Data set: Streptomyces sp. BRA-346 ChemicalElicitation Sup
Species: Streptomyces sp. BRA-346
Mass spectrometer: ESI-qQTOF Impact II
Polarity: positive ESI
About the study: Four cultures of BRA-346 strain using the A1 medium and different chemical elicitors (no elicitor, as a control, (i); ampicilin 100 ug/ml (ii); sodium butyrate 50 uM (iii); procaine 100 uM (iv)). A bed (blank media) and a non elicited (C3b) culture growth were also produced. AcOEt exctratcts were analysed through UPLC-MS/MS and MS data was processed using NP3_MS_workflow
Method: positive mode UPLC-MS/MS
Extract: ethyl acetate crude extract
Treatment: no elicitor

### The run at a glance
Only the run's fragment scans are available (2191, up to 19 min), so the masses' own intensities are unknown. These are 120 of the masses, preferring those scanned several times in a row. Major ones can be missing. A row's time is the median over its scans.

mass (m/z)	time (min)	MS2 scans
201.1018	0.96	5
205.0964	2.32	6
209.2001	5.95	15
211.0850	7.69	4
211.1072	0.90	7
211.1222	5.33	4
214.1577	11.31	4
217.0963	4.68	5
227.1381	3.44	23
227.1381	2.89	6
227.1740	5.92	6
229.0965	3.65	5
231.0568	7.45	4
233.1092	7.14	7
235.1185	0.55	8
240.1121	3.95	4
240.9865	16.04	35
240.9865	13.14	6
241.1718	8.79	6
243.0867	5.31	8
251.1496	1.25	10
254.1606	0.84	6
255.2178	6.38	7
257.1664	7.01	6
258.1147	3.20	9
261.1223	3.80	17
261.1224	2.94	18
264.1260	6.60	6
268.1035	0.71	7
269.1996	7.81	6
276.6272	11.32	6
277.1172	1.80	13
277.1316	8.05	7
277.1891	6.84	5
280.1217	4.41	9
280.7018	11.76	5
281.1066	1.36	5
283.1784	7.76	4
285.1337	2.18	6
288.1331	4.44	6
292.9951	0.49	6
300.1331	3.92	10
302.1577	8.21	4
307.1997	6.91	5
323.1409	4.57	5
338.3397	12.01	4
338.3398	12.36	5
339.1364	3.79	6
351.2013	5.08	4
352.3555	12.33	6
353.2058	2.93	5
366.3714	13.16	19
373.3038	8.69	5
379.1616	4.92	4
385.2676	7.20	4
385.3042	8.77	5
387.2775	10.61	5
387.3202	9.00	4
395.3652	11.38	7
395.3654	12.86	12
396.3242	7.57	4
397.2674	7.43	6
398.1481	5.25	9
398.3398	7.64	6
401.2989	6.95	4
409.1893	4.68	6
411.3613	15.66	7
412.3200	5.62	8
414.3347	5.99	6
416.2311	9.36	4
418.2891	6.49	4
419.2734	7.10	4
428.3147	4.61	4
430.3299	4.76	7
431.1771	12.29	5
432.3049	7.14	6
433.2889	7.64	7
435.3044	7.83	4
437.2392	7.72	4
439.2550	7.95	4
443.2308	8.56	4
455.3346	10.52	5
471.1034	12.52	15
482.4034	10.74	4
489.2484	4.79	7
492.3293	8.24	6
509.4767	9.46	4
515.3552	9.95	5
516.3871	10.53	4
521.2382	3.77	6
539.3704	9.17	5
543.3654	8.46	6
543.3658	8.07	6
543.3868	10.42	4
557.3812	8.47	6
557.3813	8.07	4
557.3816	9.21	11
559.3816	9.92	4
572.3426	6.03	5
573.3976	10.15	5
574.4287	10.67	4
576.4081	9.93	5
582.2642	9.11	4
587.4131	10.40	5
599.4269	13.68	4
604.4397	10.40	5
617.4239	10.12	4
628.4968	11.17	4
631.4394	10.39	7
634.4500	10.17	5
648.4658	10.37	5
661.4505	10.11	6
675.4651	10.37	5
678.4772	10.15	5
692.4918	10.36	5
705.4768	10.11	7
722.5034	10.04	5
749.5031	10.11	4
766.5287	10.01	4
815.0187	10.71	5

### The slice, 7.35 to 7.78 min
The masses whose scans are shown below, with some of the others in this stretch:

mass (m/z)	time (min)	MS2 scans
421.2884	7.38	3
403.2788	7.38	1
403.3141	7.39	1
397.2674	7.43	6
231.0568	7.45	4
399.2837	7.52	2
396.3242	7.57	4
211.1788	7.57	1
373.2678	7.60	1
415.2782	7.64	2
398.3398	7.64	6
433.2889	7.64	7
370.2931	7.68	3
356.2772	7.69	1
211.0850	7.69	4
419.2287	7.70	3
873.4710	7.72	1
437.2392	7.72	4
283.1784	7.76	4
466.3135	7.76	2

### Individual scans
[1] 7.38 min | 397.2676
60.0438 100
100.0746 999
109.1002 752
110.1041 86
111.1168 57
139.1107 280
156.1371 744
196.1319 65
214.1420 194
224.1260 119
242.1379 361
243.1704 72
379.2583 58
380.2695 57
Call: Ion C21H37N2O5+, likely [M+H]+ of C21H36N2O5; structure open. Estimated probability 0.87.
Peak assignments:
- 60.0438: C2H6NO+
- 100.0746: C5H10NO+
- 109.1002: C8H13+
- 111.1168: C8H15+
- 139.1107: C9H15O+
- 156.1371: C9H18NO+
- 196.1319: C11H18NO2+
- 214.1420: C11H20NO3+
- 224.1260: C12H18NO3+
- 242.1379: C12H20NO4+
- 243.1704: C12H23N2O3+
- 379.2583: C21H35N2O4+

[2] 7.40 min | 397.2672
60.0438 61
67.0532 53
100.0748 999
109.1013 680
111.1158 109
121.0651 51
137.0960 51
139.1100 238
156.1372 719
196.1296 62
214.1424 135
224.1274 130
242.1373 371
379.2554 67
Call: Ion C21H37N2O5+, likely [M+H]+ of C21H36N2O5; structure open. Estimated probability 0.87.
Peak assignments:
- 60.0438: C2H6NO+
- 67.0532: C5H7+
- 100.0748: C5H10NO+
- 109.1013: C8H13+
- 111.1158: C8H15+
- 121.0651: C8H9O+
- 137.0960: C9H13O+
- 156.1372: C9H18NO+
- 214.1424: C11H20NO3+
- 224.1274: C12H18NO3+
- 242.1373: C12H20NO4+
- 379.2554: C21H35N2O4+

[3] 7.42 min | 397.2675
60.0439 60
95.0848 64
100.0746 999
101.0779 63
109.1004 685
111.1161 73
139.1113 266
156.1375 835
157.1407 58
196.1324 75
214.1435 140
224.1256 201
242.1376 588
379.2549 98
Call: Ion C21H37N2O5+, likely [M+H]+ of C21H36N2O5; structure open. Estimated probability 0.87.
Peak assignments:
- 60.0439: C2H6NO+
- 95.0848: C7H11+
- 100.0746: C5H10NO+
- 109.1004: C8H13+
- 111.1161: C8H15+
- 139.1113: C9H15O+
- 156.1375: C9H18NO+
- 196.1324: C11H18NO2+
- 214.1435: C11H20NO3+
- 242.1376: C12H20NO4+

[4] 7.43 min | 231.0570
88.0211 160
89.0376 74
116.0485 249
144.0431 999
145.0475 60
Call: [M+H]+ of C12H10N2OS; best candidate, uncertain: 3-(4,5-dihydro-1,3-thiazole-2-carbonyl)-1H-indole, O=C(C1=NCCS1)c1c[nH]c2ccccc12. Estimated probability 0.56.
Ranked candidates for C12H10N2OS [M+H]+:
- 3-(4,5-dihydro-1,3-thiazole-2-carbonyl)-1H-indole, O=C(C1=NCCS1)c1c[nH]c2ccccc12 0.56
- not listed 0.44
Peak assignments:
- 88.0211: C3H6NS+
- 89.0376: C7H5+
- 116.0485: C8H6N+
- 144.0431: C9H6NO+

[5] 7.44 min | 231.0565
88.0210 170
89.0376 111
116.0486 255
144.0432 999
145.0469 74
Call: [M+H]+ of C12H10N2OS; best candidate, uncertain: 3-(4,5-dihydro-1,3-thiazole-2-carbonyl)-1H-indole, O=C(C1=NCCS1)c1c[nH]c2ccccc12. Estimated probability 0.56.
Ranked candidates for C12H10N2OS [M+H]+:
- 3-(4,5-dihydro-1,3-thiazole-2-carbonyl)-1H-indole, O=C(C1=NCCS1)c1c[nH]c2ccccc12 0.56
- not listed 0.44
Peak assignments:
- 88.0210: C3H6NS+
- 89.0376: C7H5+
- 116.0486: C8H6N+
- 144.0432: C9H6NO+

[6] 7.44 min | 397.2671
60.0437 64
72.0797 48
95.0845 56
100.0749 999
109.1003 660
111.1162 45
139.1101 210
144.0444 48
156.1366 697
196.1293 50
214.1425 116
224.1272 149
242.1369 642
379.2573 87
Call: Ion C21H37N2O5+, likely [M+H]+ of C21H36N2O5; structure open. Estimated probability 0.87.
Peak assignments:
- 60.0437: C2H6NO+
- 72.0797: C4H10N+
- 95.0845: C7H11+
- 100.0749: C5H10NO+
- 109.1003: C8H13+
- 111.1162: C8H15+
- 139.1101: C9H15O+
- 144.0444: C9H6NO+
- 156.1366: C9H18NO+
- 214.1425: C11H20NO3+
- 224.1272: C12H18NO3+
- 242.1369: C12H20NO4+
- 379.2573: C21H35N2O4+

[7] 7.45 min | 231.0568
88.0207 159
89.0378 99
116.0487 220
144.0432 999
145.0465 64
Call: [M+H]+ of C12H10N2OS; best candidate, uncertain: 3-(4,5-dihydro-1,3-thiazole-2-carbonyl)-1H-indole, O=C(C1=NCCS1)c1c[nH]c2ccccc12. Estimated probability 0.56.
Ranked candidates for C12H10N2OS [M+H]+:
- 3-(4,5-dihydro-1,3-thiazole-2-carbonyl)-1H-indole, O=C(C1=NCCS1)c1c[nH]c2ccccc12 0.56
- not listed 0.44
Peak assignments:
- 88.0207: C3H6NS+
- 89.0378: C7H5+
- 116.0487: C8H6N+
- 144.0432: C9H6NO+

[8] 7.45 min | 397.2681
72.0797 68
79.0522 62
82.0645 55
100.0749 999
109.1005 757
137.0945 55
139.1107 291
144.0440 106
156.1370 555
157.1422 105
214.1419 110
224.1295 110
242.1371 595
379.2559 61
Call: Ion C21H37N2O5+, likely [M+H]+ of C21H36N2O5; structure open. Estimated probability 0.86.
Peak assignments:
- 72.0797: C4H10N+
- 82.0645: C5H8N+
- 100.0749: C5H10NO+
- 109.1005: C8H13+
- 137.0945: C9H13O+
- 139.1107: C9H15O+
- 144.0440: C9H6NO+
- 156.1370: C9H18NO+
- 214.1419: C11H20NO3+
- 242.1371: C12H20NO4+
- 379.2559: C21H35N2O4+

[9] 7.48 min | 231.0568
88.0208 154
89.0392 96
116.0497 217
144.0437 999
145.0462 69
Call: [M+H]+ of C12H10N2OS; best candidate, uncertain: 3-(4,5-dihydro-1,3-thiazole-2-carbonyl)-1H-indole, O=C(C1=NCCS1)c1c[nH]c2ccccc12. Estimated probability 0.56.
Ranked candidates for C12H10N2OS [M+H]+:
- 3-(4,5-dihydro-1,3-thiazole-2-carbonyl)-1H-indole, O=C(C1=NCCS1)c1c[nH]c2ccccc12 0.56
- not listed 0.44
Peak assignments:
- 88.0208: C3H6NS+
- 89.0392: C7H5+
- 116.0497: C8H6N+
- 144.0437: C9H6NO+

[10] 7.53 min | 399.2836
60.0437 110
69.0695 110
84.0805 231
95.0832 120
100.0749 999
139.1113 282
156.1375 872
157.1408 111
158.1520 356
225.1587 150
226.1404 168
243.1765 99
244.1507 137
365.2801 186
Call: Composition C21H39N2O5+; not identified further. Estimated probability 0.97.
Peak assignments:
- 60.0437: C2H6NO+
- 69.0695: C5H9+
- 84.0805: C5H10N+
- 100.0749: C5H10NO+
- 139.1113: C9H15O+
- 156.1375: C9H18NO+
- 225.1587: C12H21N2O2+

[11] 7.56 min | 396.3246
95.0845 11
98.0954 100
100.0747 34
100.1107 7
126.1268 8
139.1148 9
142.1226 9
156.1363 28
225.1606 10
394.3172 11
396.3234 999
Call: Composition C27H42NO+; not identified further. Estimated probability 0.94.
Ranked candidates for C27H41NO [M+H]+:
- CC1CCC(C(C)C2(C)CCC3C2=CCC2C3CC=C3C=C(O)CCC32C)NC1 0.09
- CC1CCC2C(C)C3CCC4C(=C3CN2C1)CC1C4CC=C2CC(O)CCC21C (in silico) 0.05
- not listed 0.86
Peak assignments:
- 95.0845: C7H11+
- 98.0954: C6H12N+
- 100.0747: C5H10NO+
- 100.1107: C6H14N+
- 126.1268: C8H16N+
- 142.1226: C8H16NO+

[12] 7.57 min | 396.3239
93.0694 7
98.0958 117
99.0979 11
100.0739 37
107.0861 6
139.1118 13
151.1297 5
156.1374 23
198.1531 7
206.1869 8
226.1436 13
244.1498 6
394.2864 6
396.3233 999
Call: Ion formula probably C27H42NO+. A better scan would help confirm this. Estimated probability 0.79.
Peak assignments:
- 93.0694: C7H9+
- 98.0958: C6H12N+
- 139.1118: C9H15O+
- 156.1374: C9H18NO+
- 396.3233: precursor

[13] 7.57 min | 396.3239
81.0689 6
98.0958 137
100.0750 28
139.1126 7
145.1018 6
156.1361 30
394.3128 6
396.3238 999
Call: Composition C27H42NO+; not identified further. Estimated probability 0.94.
Ranked candidates for C27H41NO [M+H]+:
- CC1CCC(C(C)C2(C)CCC3C2=CCC2C3CC=C3C=C(O)CCC32C)NC1 0.09
- CC1CCC2C(C)C3CCC4C(=C3CN2C1)CC1C4CC=C2CC(O)CCC21C (in silico) 0.05
- not listed 0.86
Peak assignments:
- 81.0689: C6H9+
- 98.0958: C6H12N+
- 100.0750: C5H10NO+
- 396.3238: precursor

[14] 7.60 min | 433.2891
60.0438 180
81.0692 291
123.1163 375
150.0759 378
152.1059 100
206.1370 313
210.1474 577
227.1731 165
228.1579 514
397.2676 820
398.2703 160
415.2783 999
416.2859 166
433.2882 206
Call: Composition C21H41N2O7+; not identified further. Estimated probability 0.92.
Peak assignments:
- 60.0438: C2H6NO+
- 81.0692: C6H9+
- 123.1163: C9H15+
- 150.0759: C5H12NO4+
- 152.1059: C9H14NO+
- 206.1370: C9H20NO4+
- 210.1474: C12H20NO2+
- 227.1731: C12H23N2O2+
- 228.1579: C12H22NO3+
- 397.2676: C21H37N2O5+
- 415.2783: C21H39N2O6+
- 433.2882: precursor

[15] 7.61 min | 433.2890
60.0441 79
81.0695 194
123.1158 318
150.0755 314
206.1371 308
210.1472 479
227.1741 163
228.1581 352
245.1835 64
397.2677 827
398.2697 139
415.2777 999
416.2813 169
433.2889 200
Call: Composition C21H41N2O7+; not identified further. Estimated probability 0.92.
Peak assignments:
- 60.0441: C2H6NO+
- 81.0695: C6H9+
- 123.1158: C9H15+
- 150.0755: C5H12NO4+
- 206.1371: C9H20NO4+
- 210.1472: C12H20NO2+
- 227.1741: C12H23N2O2+
- 228.1581: C12H22NO3+
- 245.1835: C12H25N2O3+
- 397.2677: C21H37N2O5+
- 415.2777: C21H39N2O6+
- 433.2889: precursor

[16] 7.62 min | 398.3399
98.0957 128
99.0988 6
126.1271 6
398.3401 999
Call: [M+H]+ of C27H43NO, probably Solanidine, CC1CCC2C(C)C3C(CC4C5CC=C6CC(O)CCC6(C)C5CCC43C)N2C1. Estimated probability 0.72. Likely class: Steroids and steroid derivatives.
Ranked candidates for C27H43NO [M+H]+:
- Solanidine, CC1CCC2C(C)C3C(CC4C5CC=C6CC(O)CCC6(C)C5CCC43C)N2C1 0.72
- CC1CCC2C(C)C3C(CC4C5CCC6=CC(O)CCC6(C)C5CCC43C)N2C1 0.09
- Veralinine, CC1CCC(C(C)C2(C)CCC3C2=CCC2C3CC=C3CC(O)CCC32C)NC1 0.04
- not listed 0.15
Peak assignments:
- 98.0957: C6H12N+
- 126.1271: C8H16N+
- 398.3401: precursor

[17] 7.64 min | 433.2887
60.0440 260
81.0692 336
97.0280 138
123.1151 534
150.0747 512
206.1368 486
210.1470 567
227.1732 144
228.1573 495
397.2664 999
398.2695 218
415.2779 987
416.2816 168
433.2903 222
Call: Composition C21H41N2O7+; not identified further. Estimated probability 0.92.
Peak assignments:
- 60.0440: C2H6NO+
- 81.0692: C6H9+
- 97.0280: C5H5O2+
- 150.0747: C5H12NO4+
- 206.1368: C9H20NO4+
- 210.1470: C12H20NO2+
- 227.1732: C12H23N2O2+
- 228.1573: C12H22NO3+
- 397.2664: C21H37N2O5+
- 415.2779: C21H39N2O6+
- 433.2903: precursor

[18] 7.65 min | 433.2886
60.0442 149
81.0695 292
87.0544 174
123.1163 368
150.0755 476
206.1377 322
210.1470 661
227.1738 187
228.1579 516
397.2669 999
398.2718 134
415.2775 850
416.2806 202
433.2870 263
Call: Composition C21H41N2O7+; not identified further. Estimated probability 0.92.
Peak assignments:
- 60.0442: C2H6NO+
- 81.0695: C6H9+
- 87.0544: C3H7N2O+
- 123.1163: C9H15+
- 150.0755: C5H12NO4+
- 206.1377: C9H20NO4+
- 210.1470: C12H20NO2+
- 227.1738: C12H23N2O2+
- 228.1579: C12H22NO3+
- 397.2669: C21H37N2O5+
- 415.2775: C21H39N2O6+
- 433.2870: precursor

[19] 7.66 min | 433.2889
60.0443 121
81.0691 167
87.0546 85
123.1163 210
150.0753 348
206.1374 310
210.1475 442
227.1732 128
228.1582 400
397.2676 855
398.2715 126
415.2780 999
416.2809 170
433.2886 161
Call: Composition C21H41N2O7+; not identified further. Estimated probability 0.92.
Peak assignments:
- 60.0443: C2H6NO+
- 81.0691: C6H9+
- 87.0546: C3H7N2O+
- 123.1163: C9H15+
- 150.0753: C5H12NO4+
- 206.1374: C9H20NO4+
- 210.1475: C12H20NO2+
- 227.1732: C12H23N2O2+
- 228.1582: C12H22NO3+
- 397.2676: C21H37N2O5+
- 415.2780: C21H39N2O6+
- 433.2886: precursor

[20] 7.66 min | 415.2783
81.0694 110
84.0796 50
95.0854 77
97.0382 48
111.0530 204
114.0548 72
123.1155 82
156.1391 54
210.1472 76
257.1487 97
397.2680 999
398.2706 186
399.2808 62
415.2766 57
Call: Ion C21H39N2O6+, likely [M+H]+ of C21H38N2O6; structure open. Estimated probability 0.81.
Ranked candidates for C21H38N2O6 [M+H]+:
- Epopromycin B, CC(C)CCCCCC(=O)NC(CO)C(=O)NC(CC(C)C)C(=O)C1(CO)CO1 0.31
- not listed 0.69
Peak assignments:
- 81.0694: C6H9+
- 84.0796: C5H10N+
- 95.0854: C7H11+
- 97.0382: C4H5N2O+
- 114.0548: C5H8NO2+
- 123.1155: C9H15+
- 210.1472: C12H20NO2+
- 257.1487: C12H21N2O4+
- 397.2680: C21H37N2O5+
- 415.2766: precursor

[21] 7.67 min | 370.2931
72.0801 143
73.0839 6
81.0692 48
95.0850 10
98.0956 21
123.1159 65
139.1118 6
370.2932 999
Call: [M+H]+ of Methyl 1,2,2,6,6-pentamethyl-4-piperidinyl sebacate (C21H39NO4); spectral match. C1(C)(C)CC(OC(=O)CCCCCCCCC(=O)OC)CC(C)(C)N1C.
Peak assignments:
- 72.0801: C4H10N+
- 81.0692: C6H9+
- 95.0850: C7H11+
- 98.0956: C6H12N+
- 123.1159: C9H15+
- 139.1118: C9H15O+
- 370.2932: precursor

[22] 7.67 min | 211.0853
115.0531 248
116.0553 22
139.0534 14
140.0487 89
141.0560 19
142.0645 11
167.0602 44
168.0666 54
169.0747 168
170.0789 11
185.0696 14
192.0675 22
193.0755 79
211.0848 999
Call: Tentatively 1-acetyl beta carboline, CC(=O)c1nccc2c1[nH]c1ccccc12 or a related isomer (C13H10N2O, [M+H]+). Estimated probability 0.58.
Ranked candidates for C13H10N2O [M+H]+:
- 1-acetyl beta carboline, CC(=O)c1nccc2c1[nH]c1ccccc12 0.48
- 1-(1H-perimidin-2-yl)ethanone, CC(=O)C1=Nc2cccc3cccc(c23)N1 0.06
- 1-(9H-pyrido[3,4-b]indol-4-yl)ethanone, CC(=O)c1cncc2[nH]c3ccccc3c12 0.03
- not listed 0.43
Peak assignments:
- 115.0531: C9H7+
- 139.0534: C11H7+
- 140.0487: C10H6N+
- 142.0645: C10H8N+
- 167.0602: C11H7N2+
- 168.0666: C11H8N2+•
- 169.0747: C11H9N2+
- 185.0696: C11H9N2O+
- 193.0755: C13H9N2+
- 211.0848: precursor

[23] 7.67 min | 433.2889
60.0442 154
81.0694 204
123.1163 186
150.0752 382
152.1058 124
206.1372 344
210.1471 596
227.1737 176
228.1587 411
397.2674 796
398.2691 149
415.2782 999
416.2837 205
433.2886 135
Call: Composition C21H41N2O7+; not identified further. Estimated probability 0.92.
Peak assignments:
- 60.0442: C2H6NO+
- 81.0694: C6H9+
- 123.1163: C9H15+
- 150.0752: C5H12NO4+
- 152.1058: C9H14NO+
- 206.1372: C9H20NO4+
- 210.1471: C12H20NO2+
- 227.1737: C12H23N2O2+
- 228.1587: C12H22NO3+
- 397.2674: C21H37N2O5+
- 415.2782: C21H39N2O6+
- 433.2886: precursor

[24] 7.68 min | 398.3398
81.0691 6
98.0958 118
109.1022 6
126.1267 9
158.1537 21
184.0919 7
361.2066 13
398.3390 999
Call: [M+H]+ of C27H43NO; best candidate, uncertain: Solanidine, CC1CCC2C(C)C3C(CC4C5CC=C6CC(O)CCC6(C)C5CCC43C)N2C1. Estimated probability 0.52.
Ranked candidates for C27H43NO [M+H]+:
- Solanidine, CC1CCC2C(C)C3C(CC4C5CC=C6CC(O)CCC6(C)C5CCC43C)N2C1 0.52
- CC1=C2CC3C(CC=C4CC(O)CCC43C)C2CCC1C(C)C1CCC(C)CN1 0.04
- CC1CCC2C(C)C3CCC4C5CC=C6CC(O)CCC6(C)C5CCC34CN2C1 0.03
- not listed 0.41
Peak assignments:
- 81.0691: C6H9+
- 98.0958: C6H12N+
- 126.1267: C8H16N+
- 158.1537: C9H20NO+
- 398.3390: precursor

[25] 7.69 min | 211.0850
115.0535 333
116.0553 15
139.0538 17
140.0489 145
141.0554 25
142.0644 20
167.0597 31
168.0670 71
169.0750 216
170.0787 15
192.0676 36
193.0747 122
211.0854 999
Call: Tentatively 1-acetyl beta carboline, CC(=O)c1nccc2c1[nH]c1ccccc12 or a related isomer (C13H10N2O, [M+H]+). Estimated probability 0.58.
Ranked candidates for C13H10N2O [M+H]+:
- 1-acetyl beta carboline, CC(=O)c1nccc2c1[nH]c1ccccc12 0.48
- 1-(1H-perimidin-2-yl)ethanone, CC(=O)C1=Nc2cccc3cccc(c23)N1 0.06
- 1-(9H-pyrido[3,4-b]indol-4-yl)ethanone, CC(=O)c1cncc2[nH]c3ccccc3c12 0.03
- not listed 0.43
Peak assignments:
- 115.0535: C9H7+
- 139.0538: C11H7+
- 140.0489: C10H6N+
- 142.0644: C10H8N+
- 167.0597: C11H7N2+
- 168.0670: C11H8N2+•
- 169.0750: C11H9N2+
- 192.0676: C13H8N2+•
- 193.0747: C13H9N2+
- 211.0854: precursor

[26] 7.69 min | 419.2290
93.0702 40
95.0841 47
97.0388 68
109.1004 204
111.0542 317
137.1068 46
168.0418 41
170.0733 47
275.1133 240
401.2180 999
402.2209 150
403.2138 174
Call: Losses from the precursor: H2O to 401.2180. Small ions: 111.0542 C5H7N2O+, 109.1004 C8H13+, 97.0388 C4H5N2O+. Formula candidates: C24H32N2NaO3+, score 0.09. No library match.

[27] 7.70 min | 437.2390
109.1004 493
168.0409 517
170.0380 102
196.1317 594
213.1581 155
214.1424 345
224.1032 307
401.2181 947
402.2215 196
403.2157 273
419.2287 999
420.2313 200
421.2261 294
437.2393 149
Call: Losses from the precursor: H2O to 419.2287, 2 H2O to 401.2181. Small ions: 109.1004 C8H13+. No confident formula. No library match.

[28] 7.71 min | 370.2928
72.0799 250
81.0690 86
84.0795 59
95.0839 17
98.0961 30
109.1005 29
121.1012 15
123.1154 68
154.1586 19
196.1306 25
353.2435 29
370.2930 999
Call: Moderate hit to Methyl 1,2,2,6,6-pentamethyl-4-piperidinyl sebacate, COC(=O)CCCCCCCCC(=O)OC1CC(C)(C)N(C)C(C)(C)C1; C21H39NO4 as [M+H]+. The formula is firmer than the structure.
Peak assignments:
- 72.0799: C4H10N+
- 81.0690: C6H9+
- 98.0961: C6H12N+
- 121.1012: C9H13+
- 123.1154: C9H15+
- 154.1586: C10H20N+
- 370.2930: precursor

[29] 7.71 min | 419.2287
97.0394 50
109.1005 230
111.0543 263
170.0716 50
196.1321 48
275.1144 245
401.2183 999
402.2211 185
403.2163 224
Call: Losses from the precursor: H2O to 401.2183. Small ions: 111.0543 C5H7N2O+, 109.1005 C8H13+, 97.0394 C4H5N2O+. Formula candidates: C24H32N2NaO3+, score 0.18; C22H27N8O+, score 0.09. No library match.

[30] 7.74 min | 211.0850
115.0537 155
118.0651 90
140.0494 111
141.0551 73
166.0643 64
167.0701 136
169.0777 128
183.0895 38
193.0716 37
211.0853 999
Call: Ion C13H11N2O+, likely [M+H]+ of C13H10N2O; structure open. Estimated probability 0.93.
Ranked candidates for C13H10N2O [M+H]+:
- 3-(1H-pyrrol-2-ylmethylidene)-1H-indol-2-one, O=C1Nc2ccccc2C1=Cc1ccc[nH]1 0.20
- 1-acetyl beta carboline, CC(=O)c1nccc2c1[nH]c1ccccc12 0.05
- not listed 0.75
Peak assignments:
- 115.0537: C9H7+
- 118.0651: C8H8N+
- 140.0494: C10H6N+
- 166.0643: C12H8N+
- 211.0853: precursor

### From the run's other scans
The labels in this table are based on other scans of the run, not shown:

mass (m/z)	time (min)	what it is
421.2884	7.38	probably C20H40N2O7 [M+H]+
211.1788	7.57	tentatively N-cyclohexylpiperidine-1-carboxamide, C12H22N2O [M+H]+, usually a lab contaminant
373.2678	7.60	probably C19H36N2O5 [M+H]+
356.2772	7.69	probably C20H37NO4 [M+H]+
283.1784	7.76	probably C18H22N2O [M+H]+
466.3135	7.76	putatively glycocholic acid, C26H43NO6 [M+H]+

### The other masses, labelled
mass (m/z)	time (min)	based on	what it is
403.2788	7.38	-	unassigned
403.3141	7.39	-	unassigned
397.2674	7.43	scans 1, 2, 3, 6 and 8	probably C21H36N2O5 [M+H]+
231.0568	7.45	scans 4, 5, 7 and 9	tentatively 3-(4,5-dihydro-1,3-thiazole-2-carbonyl)-1H-indole, C12H10N2OS [M+H]+
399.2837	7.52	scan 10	C21H39N2O5+
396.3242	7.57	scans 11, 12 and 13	C27H42NO+
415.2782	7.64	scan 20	probably C21H38N2O6 [M+H]+
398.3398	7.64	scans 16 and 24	likely Solanidine, C27H43NO [M+H]+
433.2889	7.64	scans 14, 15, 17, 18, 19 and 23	C21H41N2O7+
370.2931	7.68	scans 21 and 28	putatively Methyl 1,2,2,6,6-pentamethyl-4-piperidinyl sebacate, C21H39NO4 [M+H]+, usually a lab contaminant
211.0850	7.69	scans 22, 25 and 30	tentatively 1-acetyl beta carboline or an isomer, C13H10N2O [M+H]+
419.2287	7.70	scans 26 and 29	unassigned
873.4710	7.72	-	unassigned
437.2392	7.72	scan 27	unassigned